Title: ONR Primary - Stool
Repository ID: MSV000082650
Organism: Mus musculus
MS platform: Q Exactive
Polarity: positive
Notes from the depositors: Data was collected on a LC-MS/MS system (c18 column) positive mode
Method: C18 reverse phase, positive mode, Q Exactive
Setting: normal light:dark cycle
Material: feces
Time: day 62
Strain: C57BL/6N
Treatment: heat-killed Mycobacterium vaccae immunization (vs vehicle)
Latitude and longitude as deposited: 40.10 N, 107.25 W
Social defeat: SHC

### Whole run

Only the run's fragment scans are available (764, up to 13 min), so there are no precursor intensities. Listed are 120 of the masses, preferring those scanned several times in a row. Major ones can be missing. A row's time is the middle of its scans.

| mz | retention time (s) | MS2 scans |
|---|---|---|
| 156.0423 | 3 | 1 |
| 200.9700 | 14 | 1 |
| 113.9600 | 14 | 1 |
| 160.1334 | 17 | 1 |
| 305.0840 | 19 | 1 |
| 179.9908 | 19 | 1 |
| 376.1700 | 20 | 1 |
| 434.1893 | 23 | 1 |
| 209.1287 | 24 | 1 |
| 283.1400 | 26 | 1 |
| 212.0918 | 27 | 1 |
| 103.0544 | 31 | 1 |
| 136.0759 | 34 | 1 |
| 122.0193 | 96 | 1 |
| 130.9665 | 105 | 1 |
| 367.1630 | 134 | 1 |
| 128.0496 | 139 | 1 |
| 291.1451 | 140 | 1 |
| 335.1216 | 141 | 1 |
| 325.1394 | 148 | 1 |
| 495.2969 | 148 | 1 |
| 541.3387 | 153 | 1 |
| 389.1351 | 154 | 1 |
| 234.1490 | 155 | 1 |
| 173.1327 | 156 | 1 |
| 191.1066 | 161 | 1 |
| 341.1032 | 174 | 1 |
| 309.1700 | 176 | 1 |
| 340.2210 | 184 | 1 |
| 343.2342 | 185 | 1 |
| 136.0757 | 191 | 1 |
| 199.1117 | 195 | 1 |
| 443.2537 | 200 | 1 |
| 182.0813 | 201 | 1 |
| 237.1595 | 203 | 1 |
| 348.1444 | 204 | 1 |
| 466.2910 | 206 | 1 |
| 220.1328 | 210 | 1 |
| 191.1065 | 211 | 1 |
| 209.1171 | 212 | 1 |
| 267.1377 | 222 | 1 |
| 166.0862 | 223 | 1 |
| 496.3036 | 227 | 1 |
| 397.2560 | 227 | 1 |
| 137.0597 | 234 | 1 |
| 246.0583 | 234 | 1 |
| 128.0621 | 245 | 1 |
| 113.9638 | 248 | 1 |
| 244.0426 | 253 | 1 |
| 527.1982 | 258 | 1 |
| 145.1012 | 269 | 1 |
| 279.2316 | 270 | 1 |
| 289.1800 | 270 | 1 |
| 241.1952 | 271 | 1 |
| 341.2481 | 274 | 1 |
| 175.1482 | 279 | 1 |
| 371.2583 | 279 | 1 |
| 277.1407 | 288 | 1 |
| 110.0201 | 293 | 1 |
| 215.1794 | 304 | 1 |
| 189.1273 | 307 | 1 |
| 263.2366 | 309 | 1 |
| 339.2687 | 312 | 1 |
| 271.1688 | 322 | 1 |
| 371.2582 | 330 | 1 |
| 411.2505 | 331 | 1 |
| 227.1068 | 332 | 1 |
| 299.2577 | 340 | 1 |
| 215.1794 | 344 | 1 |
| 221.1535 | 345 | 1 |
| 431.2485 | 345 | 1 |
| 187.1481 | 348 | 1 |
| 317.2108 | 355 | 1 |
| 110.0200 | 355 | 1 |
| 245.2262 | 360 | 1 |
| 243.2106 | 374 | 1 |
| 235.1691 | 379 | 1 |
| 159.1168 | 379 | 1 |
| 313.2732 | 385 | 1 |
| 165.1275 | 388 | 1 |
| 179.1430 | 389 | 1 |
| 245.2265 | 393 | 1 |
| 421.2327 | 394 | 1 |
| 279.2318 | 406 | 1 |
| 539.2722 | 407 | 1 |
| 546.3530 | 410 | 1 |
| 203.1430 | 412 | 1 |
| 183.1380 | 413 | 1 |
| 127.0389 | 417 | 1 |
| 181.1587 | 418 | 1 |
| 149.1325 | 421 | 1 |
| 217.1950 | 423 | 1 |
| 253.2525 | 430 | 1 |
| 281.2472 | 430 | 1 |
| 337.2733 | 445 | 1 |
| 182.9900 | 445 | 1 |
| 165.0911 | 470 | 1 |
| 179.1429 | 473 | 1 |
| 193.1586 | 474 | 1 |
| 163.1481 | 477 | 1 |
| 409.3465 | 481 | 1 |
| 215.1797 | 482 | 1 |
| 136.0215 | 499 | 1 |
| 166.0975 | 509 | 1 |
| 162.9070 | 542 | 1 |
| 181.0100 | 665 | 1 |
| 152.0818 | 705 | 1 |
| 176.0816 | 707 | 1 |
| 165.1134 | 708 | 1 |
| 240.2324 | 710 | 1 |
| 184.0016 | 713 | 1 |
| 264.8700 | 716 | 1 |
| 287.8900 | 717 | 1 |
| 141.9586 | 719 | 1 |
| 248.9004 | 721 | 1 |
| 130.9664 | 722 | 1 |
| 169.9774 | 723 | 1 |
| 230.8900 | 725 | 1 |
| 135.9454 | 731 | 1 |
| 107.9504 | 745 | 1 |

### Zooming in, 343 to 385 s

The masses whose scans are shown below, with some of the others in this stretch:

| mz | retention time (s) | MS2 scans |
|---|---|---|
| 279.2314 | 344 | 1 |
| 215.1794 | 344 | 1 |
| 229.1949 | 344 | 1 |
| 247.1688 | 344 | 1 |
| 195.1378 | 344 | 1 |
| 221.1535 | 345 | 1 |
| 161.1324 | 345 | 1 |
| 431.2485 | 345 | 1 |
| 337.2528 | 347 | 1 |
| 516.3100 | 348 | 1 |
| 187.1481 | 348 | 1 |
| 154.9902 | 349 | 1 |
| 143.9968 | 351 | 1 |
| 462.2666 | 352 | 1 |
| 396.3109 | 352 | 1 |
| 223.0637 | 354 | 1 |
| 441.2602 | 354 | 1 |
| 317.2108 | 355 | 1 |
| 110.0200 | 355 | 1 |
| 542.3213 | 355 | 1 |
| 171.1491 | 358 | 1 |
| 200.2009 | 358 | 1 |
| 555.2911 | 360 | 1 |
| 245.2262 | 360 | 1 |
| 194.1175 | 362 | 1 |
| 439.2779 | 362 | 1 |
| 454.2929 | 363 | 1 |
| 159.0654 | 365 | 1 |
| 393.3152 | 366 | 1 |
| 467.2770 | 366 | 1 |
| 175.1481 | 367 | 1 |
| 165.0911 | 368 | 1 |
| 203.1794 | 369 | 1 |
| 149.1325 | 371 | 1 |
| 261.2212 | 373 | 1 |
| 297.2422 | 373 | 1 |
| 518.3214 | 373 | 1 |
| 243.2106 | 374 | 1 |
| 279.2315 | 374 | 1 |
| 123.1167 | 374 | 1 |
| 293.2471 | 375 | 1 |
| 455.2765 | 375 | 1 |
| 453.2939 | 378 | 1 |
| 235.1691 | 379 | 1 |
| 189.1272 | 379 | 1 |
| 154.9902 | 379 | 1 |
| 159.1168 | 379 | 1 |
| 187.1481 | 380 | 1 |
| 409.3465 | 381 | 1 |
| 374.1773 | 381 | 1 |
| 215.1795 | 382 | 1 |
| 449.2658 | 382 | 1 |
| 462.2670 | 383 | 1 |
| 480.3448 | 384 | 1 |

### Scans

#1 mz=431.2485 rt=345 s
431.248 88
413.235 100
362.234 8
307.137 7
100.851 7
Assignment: Composition C28H32FN2O+; not identified further. A better scan would help confirm this.

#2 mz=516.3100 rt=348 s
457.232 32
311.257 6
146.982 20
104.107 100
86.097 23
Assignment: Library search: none. No formula scored well. Low-mass fragments fit 104.107 C5H14NO+, 86.097 C5H12N+.

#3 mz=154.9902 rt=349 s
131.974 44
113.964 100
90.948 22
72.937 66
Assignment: Likely inorganic or metal-containing ion. Estimated probability 0.80.

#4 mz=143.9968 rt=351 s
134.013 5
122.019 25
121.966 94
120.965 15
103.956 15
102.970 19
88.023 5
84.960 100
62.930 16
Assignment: Likely inorganic or metal-containing ion. Estimated probability 0.80.

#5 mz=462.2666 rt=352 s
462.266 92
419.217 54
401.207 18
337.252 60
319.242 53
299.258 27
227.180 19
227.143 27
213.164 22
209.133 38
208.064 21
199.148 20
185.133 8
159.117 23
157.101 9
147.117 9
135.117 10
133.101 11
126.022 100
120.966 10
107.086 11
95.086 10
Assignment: Tentative composition C26H40NO4S+. Estimated probability 0.64.
Assigned peaks: m/z 462.266 precursor; m/z 337.252 C24H33O+; m/z 319.242 C24H31+; m/z 299.258 C18H35O3+; m/z 227.180 C17H23+; m/z 227.143 C16H19O+; m/z 213.164 C16H21+; m/z 209.133 C16H17+; m/z 208.064 C7H14NO4S+; m/z 199.148 C15H19+; m/z 185.133 C14H17+; m/z 159.117 C12H15+; m/z 157.101 C12H13+; m/z 147.117 C11H15+; m/z 135.117 C10H15+; m/z 133.101 C10H13+; m/z 126.022 C2H8NO3S+; m/z 107.086 C8H11+; m/z 95.086 C7H11+

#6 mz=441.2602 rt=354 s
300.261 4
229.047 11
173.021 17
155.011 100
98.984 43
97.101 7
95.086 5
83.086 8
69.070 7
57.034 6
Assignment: Tentatively the lipid LPG O-14:1 (C20H41O8P, [M+H]+). Estimated probability 0.64.
Assigned peaks: m/z 229.047 C6H14O7P+; m/z 173.021 C3H10O6P+; m/z 155.011 C3H8O5P+; m/z 98.984 H4O4P+; m/z 97.101 C7H13+; m/z 95.086 C7H11+; m/z 83.086 C6H11+; m/z 69.070 C5H9+; m/z 57.034 C3H5O+

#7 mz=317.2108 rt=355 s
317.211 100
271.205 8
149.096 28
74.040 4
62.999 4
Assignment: Ion C20H29O3+, likely [M+H]+ of C20H28O3; structure open. Estimated probability 0.89. Likely class: Prenol lipids.
Assigned peaks: m/z 317.211 precursor; m/z 149.096 C10H13O+
Chance of each structure for C20H28O3 [M+H]+: 12-Hydroxydehydroabietic Acid, CC(C)c1cc2c(cc1O)C1(C)CCCC(C)(C(=O)O)C1CC2, p=0.36; 4beta-Carboxy-19-nortotarol, CC(C)c1c(O)ccc2c1CCC1C(C)(C(=O)O)CCCC21C, p=0.08; Inumakoic acid, CC(C)c1ccc(O)c2c1CCC1C(C)(C(=O)O)CCCC21C, p=0.07; CC(C)Oc1ccc2c(c1)C1(C)CCCC(C)(C(=O)O)C1CC2, p=0.03; other, p=0.46

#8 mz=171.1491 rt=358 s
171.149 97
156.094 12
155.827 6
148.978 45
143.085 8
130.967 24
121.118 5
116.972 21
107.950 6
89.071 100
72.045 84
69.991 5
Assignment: [M+H]+ of C9H18N2O; best candidate, uncertain: 3-Cyclohexyl-1,1-dimethylurea, CN(C)C(=O)NC1CCCCC1. Estimated probability 0.54.
Assigned peaks: m/z 171.149 precursor; m/z 89.071 C3H9N2O+ loss of C6H10; m/z 72.045 C3H6NO+ loss of C6H13N
Chance of each structure for C9H18N2O [M+H]+: 3-Cyclohexyl-1,1-dimethylurea, CN(C)C(=O)NC1CCCCC1, p=0.54; other, p=0.46

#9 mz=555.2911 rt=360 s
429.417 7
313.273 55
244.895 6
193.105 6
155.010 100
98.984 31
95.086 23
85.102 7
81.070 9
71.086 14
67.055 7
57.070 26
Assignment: Tentatively the lipid LPI 16:0 (C25H49O12P, [M+H-H2O]+). Estimated probability 0.64.
Assigned peaks: m/z 313.273 C19H37O3+; m/z 155.010 C3H8O5P+; m/z 98.984 H4O4P+; m/z 95.086 C7H11+; m/z 85.102 C6H13+; m/z 81.070 C6H9+; m/z 71.086 C5H11+; m/z 67.055 C5H7+; m/z 57.070 C4H9+

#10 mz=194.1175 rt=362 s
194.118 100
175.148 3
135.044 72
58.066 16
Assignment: [M]+ of C11H16NO2; best candidate, uncertain: (4-carboxyphenyl)methyl-trimethylazanium, C[N+](C)(C)Cc1ccc(C(=O)O)cc1. Estimated probability 0.58.
Assigned peaks: m/z 194.118 precursor; m/z 135.044 C8H7O2+ loss of C3H9N; m/z 58.066 C3H8N+
Chance of each structure for C11H16NO2 [M]+: (4-carboxyphenyl)methyl-trimethylazanium, C[N+](C)(C)Cc1ccc(C(=O)O)cc1, p=0.58; (3-carboxyphenyl)methyl-trimethylazanium, C[N+](C)(C)Cc1cccc(C(=O)O)c1, p=0.06; other, p=0.36

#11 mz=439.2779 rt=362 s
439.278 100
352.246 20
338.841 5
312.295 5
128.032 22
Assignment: Tentative composition C21H40N2NaO6+. Estimated probability 0.84.
Assigned peaks: m/z 439.278 precursor; m/z 352.246 C18H35NNaO4+ loss of C3H5NO2; m/z 128.032 C3H7NNaO3+

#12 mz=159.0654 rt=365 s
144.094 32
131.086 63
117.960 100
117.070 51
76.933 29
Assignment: Likely inorganic or metal-containing ion. A better scan would help confirm this. Estimated probability 0.78.

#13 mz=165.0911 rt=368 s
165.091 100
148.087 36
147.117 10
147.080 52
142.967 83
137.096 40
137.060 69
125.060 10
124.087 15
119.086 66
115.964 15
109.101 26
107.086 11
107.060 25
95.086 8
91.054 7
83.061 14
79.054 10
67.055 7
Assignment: Ion C10H13O2+, likely [M+H]+ of C10H12O2; structure open. Estimated probability 0.80.
Assigned peaks: m/z 165.091 precursor; m/z 147.080 C10H11O+ loss of H2O; m/z 137.096 C9H13O+ loss of CO; m/z 137.060 C8H9O2+ loss of C2H4; m/z 125.060 C7H9O2+ loss of C3H4; m/z 119.086 C9H11+ loss of CH2O2; m/z 109.101 C8H13+ loss of C2O2; m/z 107.086 C8H11+ loss of C2H2O2; m/z 95.086 C7H11+ loss of C3H2O2; m/z 91.054 C7H7+ loss of C3H6O2; m/z 79.054 C6H7+ loss of C4H6O2; m/z 67.055 C5H7+ loss of C5H6O2
Chance of each structure for C10H12O2 [M+H]+: Thymoquinone, CC1=CC(=O)C(C(C)C)=CC1=O, p=0.26; 3-methyl-6-propan-2-ylcyclohexa-3,5-diene-1,2-dione, CC1=CC=C(C(C)C)C(=O)C1=O, p=0.09; 2-methyl-6-propan-2-ylcyclohexa-2,5-diene-1,4-dione, CC1=CC(=O)C=C(C(C)C)C1=O, p=0.07; 2-ethylidene-4-propan-2-ylcyclopent-4-ene-1,3-dione, CC=C1C(=O)C=C(C(C)C)C1=O, p=0.05; 2,6-dimethyl-2,3-dihydro-1-benzofuran-4-ol, Cc1cc(O)c2c(c1)OC(C)C2, p=0.04; other, p=0.49

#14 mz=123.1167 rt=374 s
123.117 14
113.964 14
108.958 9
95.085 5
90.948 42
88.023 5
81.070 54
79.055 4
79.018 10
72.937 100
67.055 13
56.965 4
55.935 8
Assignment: Composition C9H15+; not identified further. A better scan would help confirm this. Much of the strong signal is not assigned to this ion.

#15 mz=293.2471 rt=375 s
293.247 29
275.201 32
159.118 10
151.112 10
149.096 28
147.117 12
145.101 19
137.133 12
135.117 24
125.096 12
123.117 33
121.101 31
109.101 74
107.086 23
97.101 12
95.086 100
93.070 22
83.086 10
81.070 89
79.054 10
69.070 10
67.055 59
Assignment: Tentatively the lipid FA 18:3 methyl ester (C19H32O2, [M+H]+). Estimated probability 0.82.
Assigned peaks: m/z 293.247 precursor; m/z 159.118 C12H15+; m/z 151.112 C10H15O+; m/z 149.096 C10H13O+; m/z 147.117 C11H15+; m/z 145.101 C11H13+; m/z 137.133 C10H17+; m/z 135.117 C10H15+; m/z 125.096 C8H13O+; m/z 123.117 C9H15+; m/z 121.101 C9H13+; m/z 109.101 C8H13+; m/z 107.086 C8H11+; m/z 97.101 C7H13+; m/z 95.086 C7H11+; m/z 93.070 C7H9+; m/z 83.086 C6H11+; m/z 81.070 C6H9+; m/z 79.054 C6H7+; m/z 69.070 C5H9+; m/z 67.055 C5H7+

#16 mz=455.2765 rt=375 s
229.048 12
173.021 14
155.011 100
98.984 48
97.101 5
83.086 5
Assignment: Tentatively the lipid LPG O-15:1 (C21H43O8P, [M+H]+). Estimated probability 0.51.
Assigned peaks: m/z 229.048 C6H14O7P+; m/z 173.021 C3H10O6P+; m/z 155.011 C3H8O5P+; m/z 98.984 H4O4P+; m/z 97.101 C7H13+; m/z 83.086 C6H11+

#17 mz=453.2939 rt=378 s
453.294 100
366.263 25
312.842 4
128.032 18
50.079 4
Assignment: Tentative composition C22H42N2NaO6+. Estimated probability 0.84.
Assigned peaks: m/z 453.294 precursor; m/z 128.032 C3H7NNaO3+
Chance of each structure for C22H42N2O6 [M+Na]+: N-3-hydroxy-13-methyl-hexadecanoyl glycyl-serine, CC(C)CCCCCCCCCCCC(O)CC(=O)NCC(=O)NC(CO)C(=O)O, p=0.12; other, p=0.88

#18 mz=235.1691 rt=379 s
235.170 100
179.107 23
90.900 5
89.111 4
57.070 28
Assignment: Ion C15H23O2+, likely [M+H]+ of C15H22O2; structure open. Estimated probability 0.86.
Assigned peaks: m/z 235.170 precursor; m/z 179.107 C11H15O2+ loss of C4H8; m/z 57.070 C4H9+
Chance of each structure for C15H22O2 [M+H]+: 3,5-Ditert-butyl-4-hydroxybenzaldehyde, CC(C)(C)c1cc(C=O)cc(C(C)(C)C)c1O, p=0.44; 3,5-Di-tert-butylsalicylaldehyde, CC(C)(C)c1cc(C=O)c(O)c(C(C)(C)C)c1, p=0.08; 2-methylpropyl 4-tert-butylbenzoate, CC(C)COC(=O)c1ccc(C(C)(C)C)cc1, p=0.04; other, p=0.44

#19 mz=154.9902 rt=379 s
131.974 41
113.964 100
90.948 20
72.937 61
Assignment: Likely inorganic or metal-containing ion. Estimated probability 0.80.

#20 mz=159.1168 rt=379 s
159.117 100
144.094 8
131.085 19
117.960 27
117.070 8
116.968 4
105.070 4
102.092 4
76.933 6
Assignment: Composition C12H15+; not identified further.

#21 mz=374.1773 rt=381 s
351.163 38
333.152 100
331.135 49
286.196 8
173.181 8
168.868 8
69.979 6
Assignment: Likely metal adduct ion. Estimated probability 0.58.

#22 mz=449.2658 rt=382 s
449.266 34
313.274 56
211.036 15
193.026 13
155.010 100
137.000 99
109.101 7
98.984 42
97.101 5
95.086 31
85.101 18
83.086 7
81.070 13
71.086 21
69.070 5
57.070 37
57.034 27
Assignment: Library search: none. Ranked ion formulas (unconfirmed): C22H42O7P+ 0.56. If right, neutral C22H41O7P, [M+H]+. Assuming C22H42O7P+: assigned ions: 313.274 C19H37O3+, 211.036 C6H12O6P+, 193.026 C6H10O5P+, 155.010 C3H8O5P+, 137.000 C3H6O4P+, 109.101 C8H13+, 98.984 H4O4P+, 97.101 C7H13+, 95.086 C7H11+, 85.101 C6H13+, 83.086 C6H11+, 81.070 C6H9+, 71.086 C5H11+, 69.070 C5H9+, 57.070 C4H9+, 57.034 C3H5O+.

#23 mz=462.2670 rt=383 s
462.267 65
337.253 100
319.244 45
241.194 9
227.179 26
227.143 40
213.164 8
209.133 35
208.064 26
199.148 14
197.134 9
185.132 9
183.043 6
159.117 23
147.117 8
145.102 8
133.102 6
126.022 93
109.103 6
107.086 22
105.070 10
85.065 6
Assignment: Tentative composition C26H40NO4S+. Estimated probability 0.64.
Assigned peaks: m/z 462.267 precursor; m/z 337.253 C24H33O+; m/z 319.244 C21H35S+; m/z 227.179 C17H23+; m/z 227.143 C16H19O+; m/z 213.164 C16H21+; m/z 209.133 C16H17+; m/z 208.064 C7H14NO4S+; m/z 199.148 C15H19+; m/z 185.132 C14H17+; m/z 159.117 C12H15+; m/z 147.117 C11H15+; m/z 145.102 C11H13+; m/z 133.102 C10H13+; m/z 126.022 C2H8NO3S+; m/z 107.086 C8H11+; m/z 105.070 C8H9+; m/z 85.065 C5H9O+

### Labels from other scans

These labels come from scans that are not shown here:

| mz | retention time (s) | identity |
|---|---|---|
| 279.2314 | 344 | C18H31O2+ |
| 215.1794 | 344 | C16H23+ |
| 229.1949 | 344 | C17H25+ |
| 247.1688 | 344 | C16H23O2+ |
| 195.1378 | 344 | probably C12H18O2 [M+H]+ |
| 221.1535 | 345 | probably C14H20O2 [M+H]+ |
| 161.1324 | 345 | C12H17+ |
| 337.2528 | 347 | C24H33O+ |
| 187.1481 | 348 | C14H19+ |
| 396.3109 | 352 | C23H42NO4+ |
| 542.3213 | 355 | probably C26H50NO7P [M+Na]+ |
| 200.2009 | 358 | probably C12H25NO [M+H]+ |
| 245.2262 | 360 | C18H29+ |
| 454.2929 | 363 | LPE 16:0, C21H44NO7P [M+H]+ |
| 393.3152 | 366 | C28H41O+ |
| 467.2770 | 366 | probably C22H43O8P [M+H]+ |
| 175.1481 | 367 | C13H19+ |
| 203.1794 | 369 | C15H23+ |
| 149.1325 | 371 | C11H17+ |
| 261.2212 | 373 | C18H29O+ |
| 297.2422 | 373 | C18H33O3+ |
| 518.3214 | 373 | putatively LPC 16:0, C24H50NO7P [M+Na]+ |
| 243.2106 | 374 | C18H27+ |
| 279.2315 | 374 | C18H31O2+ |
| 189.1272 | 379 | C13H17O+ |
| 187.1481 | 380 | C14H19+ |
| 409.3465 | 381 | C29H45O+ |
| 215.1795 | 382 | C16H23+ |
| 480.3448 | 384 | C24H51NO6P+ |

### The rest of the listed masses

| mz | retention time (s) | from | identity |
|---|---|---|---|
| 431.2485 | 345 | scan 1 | probably C28H32FN2O+ |
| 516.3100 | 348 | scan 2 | unknown |
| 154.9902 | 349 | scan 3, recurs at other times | probably an inorganic or metal-containing ion (perhaps background, or a peak's tail) |
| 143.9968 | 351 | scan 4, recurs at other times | probably an inorganic or metal-containing ion (perhaps background, or a peak's tail) |
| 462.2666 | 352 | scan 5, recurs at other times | tentatively C26H40NO4S+ (perhaps background, or a peak's tail) |
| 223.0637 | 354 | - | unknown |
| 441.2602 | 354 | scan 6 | tentatively LPG O-14:1, C20H41O8P [M+H]+ |
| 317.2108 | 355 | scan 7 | probably C20H28O3 [M+H]+ |
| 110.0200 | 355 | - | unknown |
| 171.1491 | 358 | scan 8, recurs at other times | tentatively 3-Cyclohexyl-1,1-dimethylurea, C9H18N2O [M+H]+ (perhaps background, or a peak's tail) |
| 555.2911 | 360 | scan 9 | tentatively LPI 16:0, C25H49O12P [M+H-H2O]+ |
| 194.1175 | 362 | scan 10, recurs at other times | tentatively (4-carboxyphenyl)methyl-trimethylazanium, C11H16NO2 [M]+, usually a lab contaminant (perhaps background, or a peak's tail) |
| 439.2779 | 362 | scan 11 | tentatively C21H40N2NaO6+ |
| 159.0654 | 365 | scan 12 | probably an inorganic or metal-containing ion |
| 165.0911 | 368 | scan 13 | probably C10H12O2 [M+H]+ |
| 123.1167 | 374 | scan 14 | probably C9H15+ (the spectrum may be mixed) |
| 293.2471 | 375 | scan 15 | tentatively FA 18:3 methyl ester, C19H32O2 [M+H]+ |
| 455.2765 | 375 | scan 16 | tentatively LPG O-15:1, C21H43O8P [M+H]+ |
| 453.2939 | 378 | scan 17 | tentatively C22H42N2NaO6+ |
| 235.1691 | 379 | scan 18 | probably C15H22O2 [M+H]+ |
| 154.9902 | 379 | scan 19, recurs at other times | probably an inorganic or metal-containing ion (perhaps background, or a peak's tail) |
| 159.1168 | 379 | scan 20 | probably C12H15+ |
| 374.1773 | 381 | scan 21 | probably a metal adduct ion |
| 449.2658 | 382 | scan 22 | unknown |
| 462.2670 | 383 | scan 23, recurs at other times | tentatively C26H40NO4S+ (perhaps background, or a peak's tail) |